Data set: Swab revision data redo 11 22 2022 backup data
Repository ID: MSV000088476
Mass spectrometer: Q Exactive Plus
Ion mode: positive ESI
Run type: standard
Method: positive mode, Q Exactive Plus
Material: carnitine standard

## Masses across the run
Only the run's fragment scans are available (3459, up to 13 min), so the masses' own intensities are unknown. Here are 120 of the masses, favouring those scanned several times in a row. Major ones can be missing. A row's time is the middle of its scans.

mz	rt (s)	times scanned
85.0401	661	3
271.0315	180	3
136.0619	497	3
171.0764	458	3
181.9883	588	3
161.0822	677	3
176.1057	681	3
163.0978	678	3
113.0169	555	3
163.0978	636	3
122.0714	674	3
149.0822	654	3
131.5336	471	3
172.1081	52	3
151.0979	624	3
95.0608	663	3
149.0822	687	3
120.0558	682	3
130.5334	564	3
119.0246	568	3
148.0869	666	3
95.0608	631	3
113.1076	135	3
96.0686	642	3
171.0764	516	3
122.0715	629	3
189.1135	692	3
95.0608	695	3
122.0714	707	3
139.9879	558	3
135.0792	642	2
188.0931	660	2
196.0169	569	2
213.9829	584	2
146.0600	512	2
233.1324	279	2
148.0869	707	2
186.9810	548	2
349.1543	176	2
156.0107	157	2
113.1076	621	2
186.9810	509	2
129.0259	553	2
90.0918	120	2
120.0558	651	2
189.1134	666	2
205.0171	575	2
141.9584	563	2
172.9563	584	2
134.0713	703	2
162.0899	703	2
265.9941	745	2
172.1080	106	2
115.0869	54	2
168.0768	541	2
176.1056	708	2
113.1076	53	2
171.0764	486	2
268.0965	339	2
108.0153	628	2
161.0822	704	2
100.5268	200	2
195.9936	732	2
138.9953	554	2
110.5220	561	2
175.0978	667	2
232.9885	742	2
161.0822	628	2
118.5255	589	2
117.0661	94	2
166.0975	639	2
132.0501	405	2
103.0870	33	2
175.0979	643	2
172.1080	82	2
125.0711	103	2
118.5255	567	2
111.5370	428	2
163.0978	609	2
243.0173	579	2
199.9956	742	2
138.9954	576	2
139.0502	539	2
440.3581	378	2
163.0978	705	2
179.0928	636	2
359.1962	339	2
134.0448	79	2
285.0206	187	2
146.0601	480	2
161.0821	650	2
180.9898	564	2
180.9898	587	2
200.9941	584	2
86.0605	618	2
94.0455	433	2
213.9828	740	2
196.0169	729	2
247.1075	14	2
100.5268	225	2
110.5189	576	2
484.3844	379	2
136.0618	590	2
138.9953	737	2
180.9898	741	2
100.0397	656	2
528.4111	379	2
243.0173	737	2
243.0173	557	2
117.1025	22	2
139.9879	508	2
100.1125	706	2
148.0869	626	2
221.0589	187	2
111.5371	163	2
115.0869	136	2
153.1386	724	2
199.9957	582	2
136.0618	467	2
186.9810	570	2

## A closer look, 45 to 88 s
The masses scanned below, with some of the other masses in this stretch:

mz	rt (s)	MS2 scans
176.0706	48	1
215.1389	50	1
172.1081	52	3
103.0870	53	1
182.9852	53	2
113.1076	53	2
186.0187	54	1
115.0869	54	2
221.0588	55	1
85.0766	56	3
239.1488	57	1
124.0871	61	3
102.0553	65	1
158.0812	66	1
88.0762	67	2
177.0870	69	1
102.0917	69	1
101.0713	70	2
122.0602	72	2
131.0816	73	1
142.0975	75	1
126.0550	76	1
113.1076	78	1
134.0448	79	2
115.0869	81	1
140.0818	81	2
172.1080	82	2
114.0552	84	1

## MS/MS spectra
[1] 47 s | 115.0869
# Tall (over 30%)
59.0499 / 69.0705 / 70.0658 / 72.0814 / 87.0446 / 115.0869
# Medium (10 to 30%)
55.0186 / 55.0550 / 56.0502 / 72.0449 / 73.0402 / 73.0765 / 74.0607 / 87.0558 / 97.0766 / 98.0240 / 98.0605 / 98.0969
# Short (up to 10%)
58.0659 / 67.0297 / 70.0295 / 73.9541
Neutral losses: NH3 to 98.0605, H2O to 97.0766, HNCO to 72.0814, CH3NO to 70.0658. Low-mass fragments fit 98.0605 C5H8NO+, 97.0766 C5H9N2+, 87.0558 C3H7N2O+, 74.0607 C3H8NO+, 73.0765 C3H9N2+, 73.0402 C2H5N2O+, 72.0814 C4H10N+, 72.0449 C3H6NO+, 70.0658 C4H8N+, 70.0295 C3H4NO+, 69.0705 C5H9+, 59.0499 C3H7O+, 58.0659 C3H8N+, 56.0502 C3H6N+, 55.0550 C4H7+, 55.0186 C3H3O+.

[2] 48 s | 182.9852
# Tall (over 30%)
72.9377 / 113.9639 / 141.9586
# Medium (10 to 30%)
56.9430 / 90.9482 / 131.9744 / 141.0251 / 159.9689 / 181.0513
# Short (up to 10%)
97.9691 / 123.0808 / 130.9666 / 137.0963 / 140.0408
Probably not a sample metabolite as such: iron adduct ion, FeC5H7N2O2+. (p = 0.91)

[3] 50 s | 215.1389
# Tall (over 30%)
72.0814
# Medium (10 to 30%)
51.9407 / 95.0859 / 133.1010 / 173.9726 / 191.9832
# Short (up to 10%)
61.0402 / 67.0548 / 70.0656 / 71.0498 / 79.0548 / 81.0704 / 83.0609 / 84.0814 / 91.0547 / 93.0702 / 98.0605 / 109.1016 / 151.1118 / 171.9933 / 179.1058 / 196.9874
Likely formula C10H18N2O3 ([M+H]+, ion C10H19N2O3+). (p = 0.78).
Peaks: 67.0548 C5H7+; 70.0656 C4H8N+; 71.0498 C4H7O+; 72.0814 C4H10N+; 79.0548 C6H7+; 81.0704 C6H9+; 83.0609 C4H7N2+; 84.0814 C5H10N+; 91.0547 C7H7+; 93.0702 C7H9+; 95.0859 C7H11+; 98.0605 C5H8NO+; 109.1016 C8H13+

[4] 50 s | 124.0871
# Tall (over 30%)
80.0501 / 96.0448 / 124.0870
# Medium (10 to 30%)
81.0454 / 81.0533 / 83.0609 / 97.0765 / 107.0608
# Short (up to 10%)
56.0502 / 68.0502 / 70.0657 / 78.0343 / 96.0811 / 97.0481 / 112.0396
Likely formula C6H9N3 ([M+H]+, ion C6H10N3+).

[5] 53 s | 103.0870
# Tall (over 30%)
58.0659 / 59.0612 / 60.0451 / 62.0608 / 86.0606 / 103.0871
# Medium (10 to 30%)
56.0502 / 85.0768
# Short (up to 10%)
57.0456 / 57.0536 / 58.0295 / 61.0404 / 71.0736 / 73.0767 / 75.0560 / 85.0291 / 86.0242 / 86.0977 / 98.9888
Composition C4H11N2O+; not identified further. (p = 0.97).
Peaks: 56.0502 C3H6N+; 57.0456 C2H5N2+; 58.0295 C2H4NO+; 58.0659 C3H8N+; 59.0612 C2H7N2+; 60.0451 C2H6NO+; 62.0608 C2H8NO+; 73.0767 C3H9N2+; 75.0560 C2H7N2O+; 85.0768 C4H9N2+; 86.0606 C4H8NO+; 103.0871 precursor

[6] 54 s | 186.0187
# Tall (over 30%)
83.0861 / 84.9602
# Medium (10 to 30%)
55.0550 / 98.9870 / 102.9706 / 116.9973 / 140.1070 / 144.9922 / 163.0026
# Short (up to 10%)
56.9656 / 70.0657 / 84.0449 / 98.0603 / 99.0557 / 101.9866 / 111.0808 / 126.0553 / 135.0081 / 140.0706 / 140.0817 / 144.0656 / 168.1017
Not annotated.

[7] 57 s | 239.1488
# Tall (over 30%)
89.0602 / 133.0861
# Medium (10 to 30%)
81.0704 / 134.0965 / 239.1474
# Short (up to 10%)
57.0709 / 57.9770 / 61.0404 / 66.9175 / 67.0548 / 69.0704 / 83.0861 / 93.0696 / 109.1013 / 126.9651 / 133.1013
Likely pentaethylene glycol, OCCOCCOCCOCCOCCO (C10H22O6, [M+H]+). (p = 0.81).
Chance of each structure for C10H22O6 [M+H]+: pentaethylene glycol, OCCOCCOCCOCCOCCO (81%); other (19%)
Peaks: 57.0709 C4H9+; 67.0548 C5H7+; 69.0704 C5H9+; 81.0704 C6H9+; 83.0861 C6H11+; 89.0602 C4H9O2+; 93.0696 C7H9+; 109.1013 C8H13+; 133.0861 C6H13O3+; 239.1474 precursor

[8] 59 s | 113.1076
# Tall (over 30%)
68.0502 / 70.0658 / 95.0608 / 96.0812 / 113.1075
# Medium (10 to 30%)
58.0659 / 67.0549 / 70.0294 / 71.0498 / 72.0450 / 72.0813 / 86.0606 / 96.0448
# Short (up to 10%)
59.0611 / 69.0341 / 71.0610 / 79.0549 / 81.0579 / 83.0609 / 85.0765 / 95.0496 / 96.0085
Likely formula C6H12N2 ([M+H]+, ion C6H13N2+). (p = 0.85).
Peaks: 58.0659 C3H8N+; 59.0611 C2H7N2+; 67.0549 C5H7+; 68.0502 C4H6N+; 70.0658 C4H8N+; 71.0610 C3H7N2+; 72.0813 C4H10N+; 83.0609 C4H7N2+; 85.0765 C4H9N2+; 96.0812 C6H10N+; 113.1075 precursor

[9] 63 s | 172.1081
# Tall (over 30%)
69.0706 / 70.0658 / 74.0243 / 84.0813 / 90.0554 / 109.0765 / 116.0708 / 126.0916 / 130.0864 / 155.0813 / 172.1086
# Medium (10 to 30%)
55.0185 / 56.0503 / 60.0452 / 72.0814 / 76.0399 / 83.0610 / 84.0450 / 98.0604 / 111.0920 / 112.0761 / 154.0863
Likely formula C7H13N3O2 ([M+H]+, ion C7H14N3O2+). (p = 0.85).
Peaks: 55.0185 C3H3O+; 56.0503 C3H6N+; 60.0452 C2H6NO+; 69.0706 C5H9+; 70.0658 C4H8N+; 72.0814 C4H10N+; 74.0243 C2H4NO2+; 76.0399 C2H6NO2+; 83.0610 C4H7N2+; 84.0450 C4H6NO+; 84.0813 C5H10N+; 90.0554 C3H8NO2+; 98.0604 C5H8NO+; 109.0765 C6H9N2+; 111.0920 C6H11N2+; 112.0761 C6H10NO+; 116.0708 C5H10NO2+; 130.0864 C6H12NO2+; 155.0813 C7H11N2O2+; 172.1086 precursor

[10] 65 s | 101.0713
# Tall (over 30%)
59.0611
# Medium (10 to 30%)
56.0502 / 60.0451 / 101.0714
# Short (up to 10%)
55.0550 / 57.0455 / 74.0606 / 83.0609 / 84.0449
Composition C4H9N2O+; not identified further. (p = 1.00).
Peaks: 56.0502 C3H6N+; 57.0455 C2H5N2+; 59.0611 C2H7N2+; 60.0451 C2H6NO+; 74.0606 C3H8NO+; 83.0609 C4H7N2+; 84.0449 C4H6NO+; 101.0714 precursor

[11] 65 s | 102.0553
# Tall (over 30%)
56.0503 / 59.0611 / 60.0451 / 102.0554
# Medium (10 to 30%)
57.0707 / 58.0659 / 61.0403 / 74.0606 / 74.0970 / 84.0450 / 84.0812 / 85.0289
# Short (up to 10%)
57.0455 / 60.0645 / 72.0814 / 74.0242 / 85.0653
Composition C4H8NO2+; not identified further. (p = 1.00).
Chance of each structure: Homoserine lactone, NC1CCOC1=O as [M+H]+ (12%); 2-aminobut-3-enoic acid, C=CC(N)C(=O)O as [M+H]+ (6%); 4-aminooxolan-2-one, NC1COC(=O)C1 as [M+H]+ (5%); .gamma.-Amino-.beta.-hydroxybutyric acid, NCC(O)CC(=O)O as [M+H-H2O]+ (5%); 5-aminooxolan-2-one, NC1CCC(=O)O1 as [M+H]+ (4%); other (68%)
Peaks: 56.0503 C3H6N+; 58.0659 C3H8N+; 60.0451 C2H6NO+; 74.0242 C2H4NO2+; 74.0606 C3H8NO+; 84.0450 C4H6NO+; 85.0289 C4H5O2+; 102.0554 precursor

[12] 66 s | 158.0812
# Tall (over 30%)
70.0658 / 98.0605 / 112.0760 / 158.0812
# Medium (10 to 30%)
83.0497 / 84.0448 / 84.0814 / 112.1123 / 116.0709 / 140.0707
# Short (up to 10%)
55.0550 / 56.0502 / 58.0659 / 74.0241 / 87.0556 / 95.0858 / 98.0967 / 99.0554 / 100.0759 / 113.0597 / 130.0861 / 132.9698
Composition C7H12NO3+; not identified further. (p = 1.00).
Peaks: 55.0550 C4H7+; 56.0502 C3H6N+; 58.0659 C3H8N+; 70.0658 C4H8N+; 74.0241 C2H4NO2+; 83.0497 C5H7O+; 84.0448 C4H6NO+; 84.0814 C5H10N+; 98.0605 C5H8NO+; 100.0759 C5H10NO+; 112.0760 C6H10NO+; 113.0597 C6H9O2+; 116.0709 C5H10NO2+; 130.0861 C6H12NO2+; 140.0707 C7H10NO2+; 158.0812 precursor

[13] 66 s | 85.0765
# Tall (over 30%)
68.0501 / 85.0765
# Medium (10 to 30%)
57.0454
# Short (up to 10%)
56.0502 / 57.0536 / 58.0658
Ion formula probably C4H9N2+. (p = 0.89).
Peaks: 56.0502 C3H6N+; 57.0454 C2H5N2+; 58.0658 C3H8N+; 68.0501 C4H6N+; 85.0765 precursor

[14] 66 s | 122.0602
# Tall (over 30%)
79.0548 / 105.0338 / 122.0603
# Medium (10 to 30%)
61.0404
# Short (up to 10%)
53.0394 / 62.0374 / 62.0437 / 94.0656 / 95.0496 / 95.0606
Composition C7H8NO+; not identified further. (p = 1.00). Likely class: Benzene and substituted derivatives.
Peaks: 53.0394 C4H5+; 79.0548 C6H7+; 94.0656 C6H8N+; 95.0496 C6H7O+; 105.0338 C7H5O+; 122.0603 precursor

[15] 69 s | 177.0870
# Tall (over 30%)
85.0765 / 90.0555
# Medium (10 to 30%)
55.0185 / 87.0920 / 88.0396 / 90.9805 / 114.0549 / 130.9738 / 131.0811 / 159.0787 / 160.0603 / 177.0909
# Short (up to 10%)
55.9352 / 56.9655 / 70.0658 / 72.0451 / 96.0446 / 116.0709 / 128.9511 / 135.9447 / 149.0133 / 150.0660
Composition C6H13N2O4+; not identified further. (p = 0.98).
Peaks: 55.0185 C3H3O+; 70.0658 C4H8N+; 72.0451 C3H6NO+; 85.0765 C4H9N2+; 87.0920 C4H11N2+; 88.0396 C3H6NO2+; 90.0555 C3H8NO2+; 96.0446 C5H6NO+; 114.0549 C5H8NO2+; 116.0709 C5H10NO2+; 131.0811 C5H11N2O2+; 160.0603 C6H10NO4+

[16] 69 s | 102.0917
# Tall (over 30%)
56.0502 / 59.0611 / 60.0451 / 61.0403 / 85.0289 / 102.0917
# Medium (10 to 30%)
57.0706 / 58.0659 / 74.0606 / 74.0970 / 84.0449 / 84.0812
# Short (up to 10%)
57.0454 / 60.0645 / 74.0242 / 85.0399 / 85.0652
Composition C5H12NO+; not identified further. (p = 1.00).
Peaks: 56.0502 C3H6N+; 57.0706 C4H9+; 58.0659 C3H8N+; 60.0451 C2H6NO+; 74.0606 C3H8NO+; 74.0970 C4H12N+; 84.0812 C5H10N+; 85.0652 C5H9O+; 102.0917 precursor

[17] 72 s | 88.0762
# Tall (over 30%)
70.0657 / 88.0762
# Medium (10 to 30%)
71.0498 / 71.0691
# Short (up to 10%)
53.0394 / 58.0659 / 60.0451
Likely formula C4H9NO ([M+H]+, ion C4H10NO+). (p = 0.97).
Chance of each structure for C4H9NO [M+H]+: 2-(1-Aziridinyl)ethanol, OCCN1CC1 (8%); pyrrolidin-3-ol, OC1CCNC1 (4%); other (88%)
Peaks: 53.0394 C4H5+; 58.0659 C3H8N+; 60.0451 C2H6NO+; 70.0657 C4H8N+; 71.0498 C4H7O+; 88.0762 precursor

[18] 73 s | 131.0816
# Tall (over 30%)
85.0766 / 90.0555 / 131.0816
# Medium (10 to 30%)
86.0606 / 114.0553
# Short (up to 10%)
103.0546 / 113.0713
Composition C5H11N2O2+; not identified further. (p = 1.00). Likely class: Carboxylic acids and derivatives.
Peaks: 85.0766 C4H9N2+; 86.0606 C4H8NO+; 90.0555 C3H8NO2+; 113.0713 C5H9N2O+; 114.0553 C5H8NO2+; 131.0816 precursor

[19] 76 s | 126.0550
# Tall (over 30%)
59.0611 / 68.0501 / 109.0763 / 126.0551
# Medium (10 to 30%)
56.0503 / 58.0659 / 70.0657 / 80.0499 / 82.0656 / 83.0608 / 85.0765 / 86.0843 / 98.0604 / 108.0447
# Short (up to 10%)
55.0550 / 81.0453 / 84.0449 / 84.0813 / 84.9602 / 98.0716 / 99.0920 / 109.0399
Likely formula C6H7NO2 ([M+H]+, ion C6H8NO2+). (p = 0.95).
Peaks: 55.0550 C4H7+; 56.0503 C3H6N+; 68.0501 C4H6N+; 70.0657 C4H8N+; 80.0499 C5H6N+; 82.0656 C5H8N+; 84.0449 C4H6NO+; 98.0604 C5H8NO+; 108.0447 C6H6NO+; 126.0551 precursor

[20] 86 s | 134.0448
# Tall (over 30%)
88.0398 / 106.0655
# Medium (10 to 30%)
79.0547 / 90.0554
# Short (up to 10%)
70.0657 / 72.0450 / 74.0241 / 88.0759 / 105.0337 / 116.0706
Likely formula C4H7NO4 ([M+H]+, ion C4H8NO4+). (p = 0.96). Likely class: Carboxylic acids and derivatives.
Peaks: 72.0450 C3H6NO+; 74.0241 C2H4NO2+; 88.0398 C3H6NO2+; 90.0554 C3H8NO2+

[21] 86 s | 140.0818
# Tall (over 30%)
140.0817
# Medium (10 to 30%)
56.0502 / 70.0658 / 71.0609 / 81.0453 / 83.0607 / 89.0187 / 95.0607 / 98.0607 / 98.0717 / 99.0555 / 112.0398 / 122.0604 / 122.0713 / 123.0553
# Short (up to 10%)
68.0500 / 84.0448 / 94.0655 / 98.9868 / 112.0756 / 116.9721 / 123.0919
Composition C6H10N3O+; not identified further. (p = 0.99).
Peaks: 56.0502 C3H6N+; 68.0500 C4H6N+; 70.0658 C4H8N+; 71.0609 C3H7N2+; 81.0453 C4H5N2+; 83.0607 C4H7N2+; 84.0448 C4H6NO+; 95.0607 C5H7N2+; 98.0607 C5H8NO+; 98.0717 C4H8N3+; 99.0555 C4H7N2O+; 122.0713 C6H8N3+; 123.0553 C6H7N2O+; 140.0817 precursor

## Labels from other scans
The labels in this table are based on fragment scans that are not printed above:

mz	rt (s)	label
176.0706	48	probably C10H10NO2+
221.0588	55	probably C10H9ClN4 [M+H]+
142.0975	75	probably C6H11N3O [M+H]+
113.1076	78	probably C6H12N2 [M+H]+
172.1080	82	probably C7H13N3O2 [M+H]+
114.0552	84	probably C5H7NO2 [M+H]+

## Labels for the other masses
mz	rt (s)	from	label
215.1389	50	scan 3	probably C10H18N2O3 [M+H]+
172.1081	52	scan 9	probably C7H13N3O2 [M+H]+
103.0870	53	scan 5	C4H11N2O+
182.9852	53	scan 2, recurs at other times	probably an iron adduct ion (perhaps background, or a peak's tail)
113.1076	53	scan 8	probably C6H12N2 [M+H]+
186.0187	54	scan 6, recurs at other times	unknown (perhaps background, or a peak's tail)
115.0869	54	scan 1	unknown
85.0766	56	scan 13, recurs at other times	tentatively C4H9N2+ (perhaps background, or a peak's tail)
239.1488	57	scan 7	likely pentaethylene glycol, C10H22O6 [M+H]+, usually a lab contaminant
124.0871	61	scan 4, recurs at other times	probably C6H9N3 [M+H]+ (perhaps background, or a peak's tail)
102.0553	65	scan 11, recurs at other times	C4H8NO2+ (perhaps background, or a peak's tail)
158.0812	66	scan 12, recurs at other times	C7H12NO3+ (perhaps background, or a peak's tail)
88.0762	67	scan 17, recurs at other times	probably C4H9NO [M+H]+ (perhaps background, or a peak's tail)
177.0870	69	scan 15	C6H13N2O4+
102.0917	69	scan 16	C5H12NO+
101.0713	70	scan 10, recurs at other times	C4H9N2O+ (perhaps background, or a peak's tail)
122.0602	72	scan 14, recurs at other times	C7H8NO+ (perhaps background, or a peak's tail)
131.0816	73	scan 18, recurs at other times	C5H11N2O2+ (perhaps background, or a peak's tail)
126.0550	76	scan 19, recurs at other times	probably C6H7NO2 [M+H]+ (perhaps background, or a peak's tail)
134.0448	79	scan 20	probably C4H7NO4 [M+H]+
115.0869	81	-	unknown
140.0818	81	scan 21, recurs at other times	C6H10N3O+ (perhaps background, or a peak's tail)